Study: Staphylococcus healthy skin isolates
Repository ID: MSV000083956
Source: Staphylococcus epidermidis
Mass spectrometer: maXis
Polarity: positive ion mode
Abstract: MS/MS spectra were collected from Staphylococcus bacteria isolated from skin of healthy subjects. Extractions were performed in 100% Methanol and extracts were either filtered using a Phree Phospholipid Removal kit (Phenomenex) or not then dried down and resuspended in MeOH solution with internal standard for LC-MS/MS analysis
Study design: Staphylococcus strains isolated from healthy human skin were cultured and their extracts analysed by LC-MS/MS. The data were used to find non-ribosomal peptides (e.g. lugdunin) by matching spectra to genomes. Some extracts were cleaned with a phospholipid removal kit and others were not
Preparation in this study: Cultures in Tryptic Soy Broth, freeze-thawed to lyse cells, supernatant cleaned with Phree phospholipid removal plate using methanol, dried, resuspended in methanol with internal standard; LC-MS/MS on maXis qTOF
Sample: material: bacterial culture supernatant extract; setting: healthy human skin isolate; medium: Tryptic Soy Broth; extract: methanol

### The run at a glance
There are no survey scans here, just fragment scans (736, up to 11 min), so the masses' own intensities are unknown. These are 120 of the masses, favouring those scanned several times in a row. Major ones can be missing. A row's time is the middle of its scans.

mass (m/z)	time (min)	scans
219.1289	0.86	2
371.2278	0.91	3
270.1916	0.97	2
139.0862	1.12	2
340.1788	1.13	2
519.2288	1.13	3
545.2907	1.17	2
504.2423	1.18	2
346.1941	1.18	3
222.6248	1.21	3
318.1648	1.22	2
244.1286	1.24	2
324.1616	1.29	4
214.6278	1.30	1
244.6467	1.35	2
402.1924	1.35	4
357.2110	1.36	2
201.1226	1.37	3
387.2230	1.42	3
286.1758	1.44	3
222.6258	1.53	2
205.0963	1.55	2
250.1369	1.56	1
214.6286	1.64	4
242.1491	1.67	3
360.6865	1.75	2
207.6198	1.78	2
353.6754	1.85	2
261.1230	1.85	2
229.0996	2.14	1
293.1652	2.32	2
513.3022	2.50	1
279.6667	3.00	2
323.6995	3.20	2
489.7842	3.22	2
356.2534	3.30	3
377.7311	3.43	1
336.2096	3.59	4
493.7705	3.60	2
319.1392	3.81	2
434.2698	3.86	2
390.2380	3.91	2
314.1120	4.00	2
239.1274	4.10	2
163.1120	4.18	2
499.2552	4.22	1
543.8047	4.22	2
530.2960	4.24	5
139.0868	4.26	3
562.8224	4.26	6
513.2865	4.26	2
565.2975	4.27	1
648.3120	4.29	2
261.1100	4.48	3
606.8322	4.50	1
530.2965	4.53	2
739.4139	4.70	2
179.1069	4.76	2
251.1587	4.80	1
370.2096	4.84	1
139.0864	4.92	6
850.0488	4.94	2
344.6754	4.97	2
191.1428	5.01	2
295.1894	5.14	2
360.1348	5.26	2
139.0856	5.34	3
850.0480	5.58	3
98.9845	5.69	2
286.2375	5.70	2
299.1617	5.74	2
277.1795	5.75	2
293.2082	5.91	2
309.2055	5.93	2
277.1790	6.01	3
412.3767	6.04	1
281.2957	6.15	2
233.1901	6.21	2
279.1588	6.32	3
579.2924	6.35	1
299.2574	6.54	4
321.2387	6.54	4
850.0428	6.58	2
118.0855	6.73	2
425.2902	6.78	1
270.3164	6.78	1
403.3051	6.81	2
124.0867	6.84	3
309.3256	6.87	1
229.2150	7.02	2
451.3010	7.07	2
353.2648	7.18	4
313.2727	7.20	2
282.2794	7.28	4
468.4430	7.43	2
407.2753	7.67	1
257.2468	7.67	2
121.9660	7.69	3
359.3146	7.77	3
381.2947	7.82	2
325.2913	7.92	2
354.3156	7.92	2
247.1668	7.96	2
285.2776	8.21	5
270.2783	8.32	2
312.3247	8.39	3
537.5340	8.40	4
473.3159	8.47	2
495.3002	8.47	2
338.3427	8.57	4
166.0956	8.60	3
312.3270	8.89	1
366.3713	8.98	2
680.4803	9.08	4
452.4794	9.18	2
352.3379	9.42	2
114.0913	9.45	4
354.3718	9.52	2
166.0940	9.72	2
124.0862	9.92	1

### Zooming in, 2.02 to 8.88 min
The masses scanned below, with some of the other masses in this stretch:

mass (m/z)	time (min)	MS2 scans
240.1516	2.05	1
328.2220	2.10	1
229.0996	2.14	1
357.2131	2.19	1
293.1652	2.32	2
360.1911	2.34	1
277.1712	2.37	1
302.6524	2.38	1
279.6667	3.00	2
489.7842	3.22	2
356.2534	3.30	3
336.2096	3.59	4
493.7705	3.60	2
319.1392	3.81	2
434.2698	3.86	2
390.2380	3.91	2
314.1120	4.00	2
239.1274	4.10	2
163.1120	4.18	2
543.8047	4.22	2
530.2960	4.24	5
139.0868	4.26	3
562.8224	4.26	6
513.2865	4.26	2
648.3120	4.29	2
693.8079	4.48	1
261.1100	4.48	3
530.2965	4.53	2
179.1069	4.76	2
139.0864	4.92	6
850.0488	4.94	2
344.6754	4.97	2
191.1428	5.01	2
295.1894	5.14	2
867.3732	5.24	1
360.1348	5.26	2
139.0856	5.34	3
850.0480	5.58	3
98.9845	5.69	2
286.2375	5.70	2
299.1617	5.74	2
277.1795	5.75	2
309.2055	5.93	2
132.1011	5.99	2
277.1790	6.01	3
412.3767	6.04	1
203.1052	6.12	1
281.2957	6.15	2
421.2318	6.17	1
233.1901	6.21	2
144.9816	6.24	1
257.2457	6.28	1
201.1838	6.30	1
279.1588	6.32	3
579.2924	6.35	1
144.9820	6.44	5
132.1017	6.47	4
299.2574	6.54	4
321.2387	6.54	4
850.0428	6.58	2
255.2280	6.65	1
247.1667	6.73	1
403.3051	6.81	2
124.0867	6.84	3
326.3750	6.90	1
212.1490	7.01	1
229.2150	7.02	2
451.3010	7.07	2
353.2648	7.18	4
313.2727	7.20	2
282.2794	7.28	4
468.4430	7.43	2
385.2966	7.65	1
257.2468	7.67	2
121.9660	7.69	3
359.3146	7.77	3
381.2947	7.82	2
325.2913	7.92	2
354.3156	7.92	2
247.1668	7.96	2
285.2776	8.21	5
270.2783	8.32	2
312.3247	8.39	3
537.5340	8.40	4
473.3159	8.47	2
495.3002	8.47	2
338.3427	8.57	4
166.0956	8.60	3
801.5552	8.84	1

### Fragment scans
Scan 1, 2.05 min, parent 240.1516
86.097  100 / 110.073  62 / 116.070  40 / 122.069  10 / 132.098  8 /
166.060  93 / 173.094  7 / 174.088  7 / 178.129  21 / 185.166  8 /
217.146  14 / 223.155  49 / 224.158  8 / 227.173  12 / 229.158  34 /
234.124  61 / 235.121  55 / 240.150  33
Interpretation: By mass alone: 86.097 C5H12N+. Commonly read as 86.097 (leucine or isoleucine immonium), though other structures fit.

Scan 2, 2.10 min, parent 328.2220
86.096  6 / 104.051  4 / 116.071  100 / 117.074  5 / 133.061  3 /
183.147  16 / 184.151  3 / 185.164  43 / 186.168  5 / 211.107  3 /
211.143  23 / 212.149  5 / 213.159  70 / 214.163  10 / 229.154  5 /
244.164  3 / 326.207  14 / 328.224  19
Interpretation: Ion C16H30N3O4+, likely [M+H]+ of C16H29N3O4; structure open. Estimated probability 0.96. Class: Carboxylic acids and derivatives.
Peak formulas, by exact mass:
- 328.224: C16H30N3O4+ (precursor)
- 229.154: C11H21N2O3+ loss of C5H9NO
- 213.159: C11H21N2O2+
- 211.143: C11H19N2O2+
- 185.164: C10H21N2O+
- 183.147: C10H19N2O+
- 116.071: C5H10NO2+
- 86.096: C5H12N+
Ranked candidates for C16H29N3O4 [M+H]+:
- Val-Leu-Pro, CC(C)CC(NC(=O)C(N)C(C)C)C(=O)N1CCCC1C(=O)O: 0.29
- Val-Ile-Pro, CCC(C)C(NC(=O)C(N)C(C)C)C(=O)N1CCCC1C(=O)O: 0.14
- Ile-Val-Pro, CCC(C)C(N)C(=O)NC(C(=O)N1CCCC1C(=O)O)C(C)C: 0.06
- Leu-Val-Pro, CC(C)CC(N)C(=O)NC(C(=O)N1CCCC1C(=O)O)C(C)C: 0.05
- not listed: 0.46

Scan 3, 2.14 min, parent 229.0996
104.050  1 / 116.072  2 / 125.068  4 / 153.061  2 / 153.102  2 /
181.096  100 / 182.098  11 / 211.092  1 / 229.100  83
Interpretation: Tentatively cyclo(methionylpropyl), CSCCC1NC(=O)C2CCCN2C1=O or a related isomer (C10H16N2O2S, [M+H]+). Estimated probability 0.62.
Peak formulas, by exact mass:
- 229.100: C10H17N2O2S+ (precursor)
- 181.096: C9H13N2O2+ loss of CH4S

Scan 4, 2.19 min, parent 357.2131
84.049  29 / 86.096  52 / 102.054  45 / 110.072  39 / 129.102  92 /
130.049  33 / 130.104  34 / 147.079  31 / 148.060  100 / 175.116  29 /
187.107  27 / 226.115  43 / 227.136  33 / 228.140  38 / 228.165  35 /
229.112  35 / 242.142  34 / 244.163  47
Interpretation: Ion C16H29N4O5+, likely [M+H]+ of C16H28N4O5; structure open. A better scan would help confirm this. Estimated probability 0.85.
Peak formulas, by exact mass:
- 244.163: C11H22N3O3+
- 228.140: C15H18NO+
- 227.136: C6H19N4O5+
- 187.107: C8H15N2O3+
- 148.060: C5H10NO4+
- 130.049: C5H8NO3+
- 129.102: C6H13N2O+
- 110.072: C5H8N3+
- 102.054: C4H8NO2+
- 86.096: C5H12N+
Ranked candidates for C16H28N4O5 [M+H]+:
- Pro-Gln-Ile, CCC(C)C(NC(=O)C(CCC(N)=O)NC(=O)C1CCCN1)C(=O)O: 0.14
- not listed: 0.86

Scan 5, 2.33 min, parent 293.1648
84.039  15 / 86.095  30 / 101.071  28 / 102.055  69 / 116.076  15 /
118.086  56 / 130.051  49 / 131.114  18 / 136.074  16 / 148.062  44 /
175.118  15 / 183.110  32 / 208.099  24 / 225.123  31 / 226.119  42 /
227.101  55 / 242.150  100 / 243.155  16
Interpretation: Neutral losses: C6H10O5 to 131.114. By mass alone: 118.086 C5H12NO2+, 102.055 C4H8NO2+, 101.071 C4H9N2O+, 86.095 C5H12N+. Commonly read as 86.095 (leucine or isoleucine immonium), though other structures fit.

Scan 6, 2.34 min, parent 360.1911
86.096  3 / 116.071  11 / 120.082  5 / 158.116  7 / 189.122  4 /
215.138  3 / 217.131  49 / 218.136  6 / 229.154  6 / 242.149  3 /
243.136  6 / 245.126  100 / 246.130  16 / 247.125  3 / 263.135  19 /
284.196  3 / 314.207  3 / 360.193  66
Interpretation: Tentatively Pro-Phe-Pro, O=C(NC(Cc1ccccc1)C(=O)N1CCCC1C(=O)O)C1CCCN1 or a related isomer (C19H25N3O4, [M+H]+). Estimated probability 0.51.
Peak formulas, by exact mass:
- 360.193: C19H26N3O4+ (precursor)
- 245.126: C14H17N2O2+
- 229.154: C11H21N2O3+
- 189.122: C8H17N2O3+
- 158.116: C8H16NO2+
- 120.082: C8H10N+
- 116.071: C5H10NO2+

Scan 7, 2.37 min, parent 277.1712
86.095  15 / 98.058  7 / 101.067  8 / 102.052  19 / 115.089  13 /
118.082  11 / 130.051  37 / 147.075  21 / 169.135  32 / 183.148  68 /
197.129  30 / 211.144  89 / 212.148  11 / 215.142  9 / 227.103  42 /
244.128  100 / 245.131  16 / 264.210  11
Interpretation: By mass alone: 169.135 C9H17N2O+, 86.095 C5H12N+.

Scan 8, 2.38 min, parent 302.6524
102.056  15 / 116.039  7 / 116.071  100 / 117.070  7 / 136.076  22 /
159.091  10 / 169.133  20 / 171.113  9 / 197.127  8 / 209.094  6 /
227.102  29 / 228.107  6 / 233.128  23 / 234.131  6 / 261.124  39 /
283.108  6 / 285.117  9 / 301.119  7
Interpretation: By mass alone: 102.056 C4H8NO2+.

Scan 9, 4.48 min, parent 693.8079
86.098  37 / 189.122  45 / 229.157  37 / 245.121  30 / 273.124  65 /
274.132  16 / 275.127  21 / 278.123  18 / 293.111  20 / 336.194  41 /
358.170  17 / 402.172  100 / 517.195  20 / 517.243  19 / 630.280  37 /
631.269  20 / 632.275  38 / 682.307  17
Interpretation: By mass alone: 86.098 C5H12N+. Commonly read as 86.098 (leucine or isoleucine immonium), though other structures fit.

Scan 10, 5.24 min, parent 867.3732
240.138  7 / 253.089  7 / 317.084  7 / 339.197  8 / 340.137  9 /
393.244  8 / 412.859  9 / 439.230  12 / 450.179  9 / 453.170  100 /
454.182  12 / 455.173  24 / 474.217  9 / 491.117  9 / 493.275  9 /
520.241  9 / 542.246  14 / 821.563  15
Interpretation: Best ion formula, uncertain: C46H52N8NaO8+. This ion alone may not settle the call. Estimated probability 0.59.

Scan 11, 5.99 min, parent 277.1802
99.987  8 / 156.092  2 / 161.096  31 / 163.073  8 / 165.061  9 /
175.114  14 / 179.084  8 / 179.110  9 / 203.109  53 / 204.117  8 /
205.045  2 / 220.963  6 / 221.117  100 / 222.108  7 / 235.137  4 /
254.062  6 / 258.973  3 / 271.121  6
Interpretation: Ion formula C17H25O3+; adduct and structure open. A better scan would help confirm this. Estimated probability 0.92.
Peak formulas, by exact mass:
- 221.117: C13H17O3+ loss of C4H8
- 179.084: C14H11+
- 163.073: C10H11O2+
- 161.096: C11H13O+

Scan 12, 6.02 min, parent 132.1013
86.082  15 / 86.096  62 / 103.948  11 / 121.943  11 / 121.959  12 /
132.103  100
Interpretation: Ion C6H14NO2+, likely [M+H]+ of C6H13NO2; structure open. Estimated probability 0.89. Class: Carboxylic acids and derivatives. A better scan would help confirm this.
Peak formulas, by exact mass:
- 132.103: C6H14NO2+ (precursor)
- 86.096: C5H12N+ loss of CH2O2

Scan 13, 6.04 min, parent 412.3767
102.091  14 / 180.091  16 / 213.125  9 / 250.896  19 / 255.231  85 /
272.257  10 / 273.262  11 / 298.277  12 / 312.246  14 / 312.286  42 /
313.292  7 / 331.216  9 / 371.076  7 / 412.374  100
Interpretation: Ion C25H50NO3+, likely [M+H]+ of C25H49NO3; structure open. Estimated probability 0.86.
Peak formulas, by exact mass:
- 412.374: C25H50NO3+ (precursor)
- 312.286: C19H38NO2+
- 298.277: C18H36NO2+
- 272.257: C16H34NO2+
- 255.231: C16H31O2+
- 102.091: C5H12NO+
Ranked candidates for C25H49NO3 [M+H]+:
- CCCCCCCCCCCCCC(=O)OCCN1C(C)(C)CC(O)CC1(C)C (in silico): 0.20
- not listed: 0.80

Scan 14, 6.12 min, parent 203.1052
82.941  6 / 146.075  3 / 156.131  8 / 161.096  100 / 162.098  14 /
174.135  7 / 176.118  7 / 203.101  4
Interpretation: Tentatively CC(=O)c1ccc2c(c1)C=CC(C)(C)O2 or a related isomer (C13H14O2, [M+H]+). A better scan would help confirm this. Estimated probability 0.57.
Peak formulas, by exact mass:
- 161.096: C11H13O+ loss of C2H2O
Ranked candidates for C13H14O2 [M+H]+:
- CC(=O)c1ccc2c(c1)C=CC(C)(C)O2: 0.40
- octadecanoyl-[ACP], C=C(C)C1Cc2cc(C(C)=O)ccc2O1: 0.08
- not listed: 0.52

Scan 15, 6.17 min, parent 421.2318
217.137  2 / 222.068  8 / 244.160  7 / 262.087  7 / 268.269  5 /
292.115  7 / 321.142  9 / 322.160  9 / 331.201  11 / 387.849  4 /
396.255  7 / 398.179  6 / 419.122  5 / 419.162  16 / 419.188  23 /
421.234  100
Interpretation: Best ion formula, uncertain: C18H39NaO7P+. A better scan would help confirm this.

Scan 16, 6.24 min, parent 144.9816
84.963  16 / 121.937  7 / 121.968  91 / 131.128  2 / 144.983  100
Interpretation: Best ion formula, uncertain: C5H2N2NaS+. A better scan would help confirm this. Some main peaks are unassigned, so the spectrum may be mixed.

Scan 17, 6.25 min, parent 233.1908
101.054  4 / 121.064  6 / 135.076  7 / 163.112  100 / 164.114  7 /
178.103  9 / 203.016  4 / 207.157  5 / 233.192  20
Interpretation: Best ion formula, uncertain: C16H25O+. A better scan would help confirm this. Estimated probability 0.84.
Peak formulas, by exact mass:
- 233.192: C16H25O+ (precursor)
- 163.112: C11H15O+ loss of C5H10
- 121.064: C8H9O+
Ranked candidates for C16H24O [M+H]+:
- 5-methoxy-1,1,4,4,7-pentamethyl-2,3-dihydronaphthalene, COc1cc(C)cc2c1C(C)(C)CCC2(C)C: 0.10
- 6-methoxy-1,1,4,4,7-pentamethyl-2,3-dihydronaphthalene, COc1cc2c(cc1C)C(C)(C)CCC2(C)C: 0.04
- not listed: 0.86

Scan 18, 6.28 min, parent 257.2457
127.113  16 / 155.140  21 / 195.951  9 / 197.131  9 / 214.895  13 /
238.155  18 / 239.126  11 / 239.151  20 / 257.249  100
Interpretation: Best ion formula, uncertain: C16H33O2+. A better scan would help confirm this.

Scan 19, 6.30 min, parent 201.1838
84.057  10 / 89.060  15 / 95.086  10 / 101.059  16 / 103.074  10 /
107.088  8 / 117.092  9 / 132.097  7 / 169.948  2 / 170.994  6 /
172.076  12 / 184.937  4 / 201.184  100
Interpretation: Ion C12H25O2+, likely [M+H]+ of C12H24O2; structure open. Estimated probability 0.79.
Peak formulas, by exact mass:
- 201.184: C12H25O2+ (precursor)
- 117.092: C6H13O2+ loss of C6H12
- 103.074: C5H11O2+ loss of C7H14
- 101.059: C5H9O2+
- 95.086: C7H11+
Ranked candidates for C12H24O2 [M+H]+:
- Dodecanoic acid, CCCCCCCCCCCC(=O)O: 0.29
- Decyl acetate, CCCCCCCCCCOC(C)=O: 0.21
- Methyl undecanoate, CCCCCCCCCCC(=O)OC: 0.13
- Octyl butyrate, CCCCCCCCOC(=O)CCC: 0.08
- not listed: 0.29

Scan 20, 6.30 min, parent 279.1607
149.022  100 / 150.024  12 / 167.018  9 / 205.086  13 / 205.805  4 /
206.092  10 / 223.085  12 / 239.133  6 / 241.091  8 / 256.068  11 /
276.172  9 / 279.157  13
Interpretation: Tentatively Dibutyl phthalate, CCCCOC(=O)c1ccccc1C(=O)OCCCC or a related isomer (C16H22O4, [M+H]+). Estimated probability 0.52. Class: Benzene and substituted derivatives.
Peak formulas, by exact mass:
- 279.157: C16H23O4+ (precursor)
- 205.086: C12H13O3+ loss of C4H10O
- 149.022: C8H5O3+

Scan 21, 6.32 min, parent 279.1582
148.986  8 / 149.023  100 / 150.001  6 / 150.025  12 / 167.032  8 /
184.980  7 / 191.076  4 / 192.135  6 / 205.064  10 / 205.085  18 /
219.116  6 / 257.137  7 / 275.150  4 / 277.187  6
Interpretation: Tentatively Dibutyl phthalate, CCCCOC(=O)c1ccccc1C(=O)OCCCC or a related isomer (C16H22O4, [M+H]+). Estimated probability 0.60. Class: Benzene and substituted derivatives.
Peak formulas, by exact mass:
- 205.085: C12H13O3+ loss of C4H10O
- 167.032: C8H7O4+
- 149.023: C8H5O3+
Ranked candidates for C16H22O4 [M+H]+:
- Dibutyl phthalate, CCCCOC(=O)c1ccccc1C(=O)OCCCC: 0.29
- Diisobutyl phthalate, CC(C)COC(=O)c1ccccc1C(=O)OCC(C)C: 0.06
- Octyl hydrogen phthalate, CCCCCCCCOC(=O)c1ccccc1C(=O)O: 0.03
- Butyl isobutyl phthalate, CCCCOC(=O)c1ccccc1C(=O)OCC(C)C: 0.03
- not listed: 0.59

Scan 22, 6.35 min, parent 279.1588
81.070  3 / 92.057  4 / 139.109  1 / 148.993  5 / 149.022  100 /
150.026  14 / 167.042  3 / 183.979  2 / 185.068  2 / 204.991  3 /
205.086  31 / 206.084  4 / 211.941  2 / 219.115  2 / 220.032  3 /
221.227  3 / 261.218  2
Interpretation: Tentatively Dibutyl phthalate, CCCCOC(=O)c1ccccc1C(=O)OCCCC or a related isomer (C16H22O4, [M+H]+). A better scan would help confirm this. Estimated probability 0.55.
Peak formulas, by exact mass:
- 205.086: C12H13O3+ loss of C4H10O
- 149.022: C8H5O3+
Ranked candidates for C16H22O4 [M+H]+:
- Dibutyl phthalate, CCCCOC(=O)c1ccccc1C(=O)OCCCC: 0.26
- Diisobutyl phthalate, CC(C)COC(=O)c1ccccc1C(=O)OCC(C)C: 0.05
- Octyl hydrogen phthalate, CCCCCCCCOC(=O)c1ccccc1C(=O)O: 0.03
- Butyl isobutyl phthalate, CCCCOC(=O)c1ccccc1C(=O)OCC(C)C: 0.03
- not listed: 0.63

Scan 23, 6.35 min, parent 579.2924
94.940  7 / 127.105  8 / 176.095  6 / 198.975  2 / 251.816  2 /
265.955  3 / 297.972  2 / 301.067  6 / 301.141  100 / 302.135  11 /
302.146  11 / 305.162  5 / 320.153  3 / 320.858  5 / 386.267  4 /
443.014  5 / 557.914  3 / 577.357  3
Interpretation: Comes out with scan 20, and together they fit one molecule, C16H22O4, as [M+H]+ there and [2M+Na]+ here. Tentatively Dibutyl phthalate, CCCCOC(=O)c1ccccc1C(=O)OCCCC or a related isomer (C16H22O4, [2M+Na]+). This ion alone may not settle the call. Estimated probability 0.55.
Peak formulas, by exact mass:
- 305.162: C14H25O7+

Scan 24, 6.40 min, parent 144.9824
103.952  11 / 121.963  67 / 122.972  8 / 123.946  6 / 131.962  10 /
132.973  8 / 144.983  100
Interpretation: Ion formula C5H2N2NaS+; adduct and structure open. A better scan would help confirm this.

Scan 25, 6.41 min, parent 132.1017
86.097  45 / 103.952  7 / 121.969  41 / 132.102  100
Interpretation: Ion C6H14NO2+, likely [M+H]+ of C6H13NO2; structure open.

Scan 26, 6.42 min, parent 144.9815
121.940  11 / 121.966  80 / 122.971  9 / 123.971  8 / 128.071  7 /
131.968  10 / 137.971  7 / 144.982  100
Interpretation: Reads as inorganic or metal-containing ion. Estimated probability 0.80.

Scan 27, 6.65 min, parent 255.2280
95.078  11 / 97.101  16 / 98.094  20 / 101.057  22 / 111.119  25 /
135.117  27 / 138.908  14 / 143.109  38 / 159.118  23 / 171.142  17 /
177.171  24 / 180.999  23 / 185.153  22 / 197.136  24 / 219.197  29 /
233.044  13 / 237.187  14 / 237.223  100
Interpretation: Not annotated.

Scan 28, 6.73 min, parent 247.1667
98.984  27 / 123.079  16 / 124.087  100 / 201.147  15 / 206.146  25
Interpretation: The ion at 124.087 would be the monomer if this is a proton-bound dimer. Candidate ion formulas, none certain: C16H23O2+ 0.18.

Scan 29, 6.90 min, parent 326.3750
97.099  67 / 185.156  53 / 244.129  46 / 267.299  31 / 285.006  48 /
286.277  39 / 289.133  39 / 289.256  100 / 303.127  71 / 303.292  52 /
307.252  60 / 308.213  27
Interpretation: Best ion formula, uncertain: C22H48N+. A better scan would help confirm this.

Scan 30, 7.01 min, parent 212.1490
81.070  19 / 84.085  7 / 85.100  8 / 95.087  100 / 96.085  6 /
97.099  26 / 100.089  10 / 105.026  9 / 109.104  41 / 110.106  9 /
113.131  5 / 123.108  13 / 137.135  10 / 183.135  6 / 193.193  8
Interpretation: By mass alone: 95.087 C7H11+, 81.070 C6H9+.

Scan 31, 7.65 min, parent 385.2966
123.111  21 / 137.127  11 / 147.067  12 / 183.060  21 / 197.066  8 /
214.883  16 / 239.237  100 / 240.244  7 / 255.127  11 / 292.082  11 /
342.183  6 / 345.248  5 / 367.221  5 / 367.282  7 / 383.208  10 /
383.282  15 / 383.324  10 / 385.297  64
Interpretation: Neutral losses: C6H10O4 to 239.237. Candidate ion formulas, none certain: C23H37N4O+ 0.08.

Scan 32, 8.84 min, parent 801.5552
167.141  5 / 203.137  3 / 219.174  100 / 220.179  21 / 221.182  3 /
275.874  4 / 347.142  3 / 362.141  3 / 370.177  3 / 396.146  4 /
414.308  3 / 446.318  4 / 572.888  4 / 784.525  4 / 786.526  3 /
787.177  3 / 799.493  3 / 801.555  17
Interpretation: [M+NH4]+ of C48H69N3O6; best candidate, uncertain: Irganox 3114, CC(C)(C)c1cc(Cn2c(=O)n(Cc3cc(C(C)(C)C)c(O)c(C(C)(C)C)c3)c(=O)n(Cc3cc(C(C)(C)C)c(O)c(C(C)(C)C)c3)c2=O)cc(C(C)(C)C)c1O. Estimated probability 0.68.
Peak formulas, by exact mass:
- 801.555: C48H73N4O6+ (precursor)
- 784.525: C48H70N3O6+ loss of NH3
- 219.174: C15H23O+
Ranked candidates for C48H69N3O6 [M+NH4]+:
- Irganox 3114, CC(C)(C)c1cc(Cn2c(=O)n(Cc3cc(C(C)(C)C)c(O)c(C(C)(C)C)c3)c(=O)n(Cc3cc(C(C)(C)C)c(O)c(C(C)(C)C)c3)c2=O)cc(C(C)(C)C)c1O: 0.68
- not listed: 0.32

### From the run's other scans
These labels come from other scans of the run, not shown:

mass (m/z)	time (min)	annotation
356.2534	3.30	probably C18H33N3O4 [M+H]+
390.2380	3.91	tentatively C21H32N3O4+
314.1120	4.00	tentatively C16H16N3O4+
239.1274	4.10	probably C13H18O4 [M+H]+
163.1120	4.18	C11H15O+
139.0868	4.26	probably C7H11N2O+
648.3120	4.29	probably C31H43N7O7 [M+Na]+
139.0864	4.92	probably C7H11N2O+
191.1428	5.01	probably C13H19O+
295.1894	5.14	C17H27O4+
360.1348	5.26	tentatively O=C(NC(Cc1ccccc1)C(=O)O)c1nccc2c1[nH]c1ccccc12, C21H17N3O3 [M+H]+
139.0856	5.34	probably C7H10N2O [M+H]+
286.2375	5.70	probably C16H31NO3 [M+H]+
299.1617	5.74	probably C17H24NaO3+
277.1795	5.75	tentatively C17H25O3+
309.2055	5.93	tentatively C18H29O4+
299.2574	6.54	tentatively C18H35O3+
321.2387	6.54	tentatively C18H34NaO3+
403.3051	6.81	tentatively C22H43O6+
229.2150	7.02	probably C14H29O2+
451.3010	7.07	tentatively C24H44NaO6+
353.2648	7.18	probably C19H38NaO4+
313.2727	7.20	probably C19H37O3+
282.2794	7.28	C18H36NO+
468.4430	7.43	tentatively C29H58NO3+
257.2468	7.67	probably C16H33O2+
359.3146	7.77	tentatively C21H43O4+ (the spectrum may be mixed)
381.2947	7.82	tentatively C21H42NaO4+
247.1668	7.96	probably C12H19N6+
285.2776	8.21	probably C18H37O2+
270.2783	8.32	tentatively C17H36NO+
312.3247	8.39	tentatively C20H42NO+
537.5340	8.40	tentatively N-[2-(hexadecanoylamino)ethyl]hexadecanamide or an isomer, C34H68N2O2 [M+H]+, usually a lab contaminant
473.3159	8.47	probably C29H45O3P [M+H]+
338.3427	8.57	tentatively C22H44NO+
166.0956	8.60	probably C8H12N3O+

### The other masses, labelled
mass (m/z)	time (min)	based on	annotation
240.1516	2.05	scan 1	unassigned
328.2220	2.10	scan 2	probably C16H29N3O4 [M+H]+
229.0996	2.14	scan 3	tentatively cyclo(methionylpropyl) or an isomer, C10H16N2O2S [M+H]+
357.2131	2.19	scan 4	probably C16H28N4O5 [M+H]+
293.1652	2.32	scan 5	unassigned
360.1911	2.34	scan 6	tentatively Pro-Phe-Pro or an isomer, C19H25N3O4 [M+H]+
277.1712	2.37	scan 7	unassigned
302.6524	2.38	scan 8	unassigned
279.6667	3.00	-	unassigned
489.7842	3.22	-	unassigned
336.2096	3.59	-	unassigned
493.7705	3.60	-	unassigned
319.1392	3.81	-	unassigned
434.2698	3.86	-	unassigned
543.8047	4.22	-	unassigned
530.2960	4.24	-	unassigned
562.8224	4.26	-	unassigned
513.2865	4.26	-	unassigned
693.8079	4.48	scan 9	unassigned
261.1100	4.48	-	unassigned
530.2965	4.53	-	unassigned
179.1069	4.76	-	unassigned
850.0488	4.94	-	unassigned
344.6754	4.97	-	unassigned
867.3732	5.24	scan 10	tentatively C46H52N8NaO8+
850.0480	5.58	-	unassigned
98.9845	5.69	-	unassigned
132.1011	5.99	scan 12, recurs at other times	probably C6H13NO2 [M+H]+ (perhaps background, or a peak's tail)
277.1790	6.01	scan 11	probably C17H25O3+
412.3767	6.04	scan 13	probably C25H49NO3 [M+H]+
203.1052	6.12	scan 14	tentatively CC(=O)c1ccc2c(c1)C=CC(C)(C)O2 or an isomer, C13H14O2 [M+H]+
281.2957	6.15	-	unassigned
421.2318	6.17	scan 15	tentatively C18H39NaO7P+
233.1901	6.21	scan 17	tentatively C16H25O+
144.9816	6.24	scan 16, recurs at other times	tentatively C5H2N2NaS+ (the spectrum may be mixed) (perhaps background, or a peak's tail)
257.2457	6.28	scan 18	tentatively C16H33O2+
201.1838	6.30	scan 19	probably C12H24O2 [M+H]+
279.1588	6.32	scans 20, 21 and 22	tentatively Dibutyl phthalate or an isomer, C16H22O4 [M+H]+, usually a lab contaminant
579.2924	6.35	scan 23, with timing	probably [2M+Na]+ of the molecule that gives 279.1588 (tentatively Dibutyl phthalate or an isomer), usually a lab contaminant
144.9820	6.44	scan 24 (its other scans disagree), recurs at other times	probably C5H2N2NaS+ (perhaps background, or a peak's tail)
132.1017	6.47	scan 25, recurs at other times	probably C6H13NO2 [M+H]+ (perhaps background, or a peak's tail)
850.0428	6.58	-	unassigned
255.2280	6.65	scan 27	unassigned
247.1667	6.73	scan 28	unassigned
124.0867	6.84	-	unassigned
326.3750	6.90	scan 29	tentatively C22H48N+
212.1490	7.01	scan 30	unassigned
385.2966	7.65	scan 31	unassigned
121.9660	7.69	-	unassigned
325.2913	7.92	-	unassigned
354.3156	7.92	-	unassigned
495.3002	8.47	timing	probably [M+Na]+ of the molecule that gives 473.3159 (C29H45O3P)
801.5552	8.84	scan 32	tentatively Irganox 3114, C48H69N3O6 [M+NH4]+, usually a lab contaminant

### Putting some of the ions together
- At 6.32 min, 2 masses probably come from one molecule, tentatively Dibutyl phthalate or an isomer (C16H22O4), usually a lab contaminant: 279.1588 [M+H]+ and 579.2924 [2M+Na]+.
- At 8.47 min, 2 masses probably come from one molecule, C29H45O3P: 473.3159 [M+H]+ and 495.3002 [M+Na]+.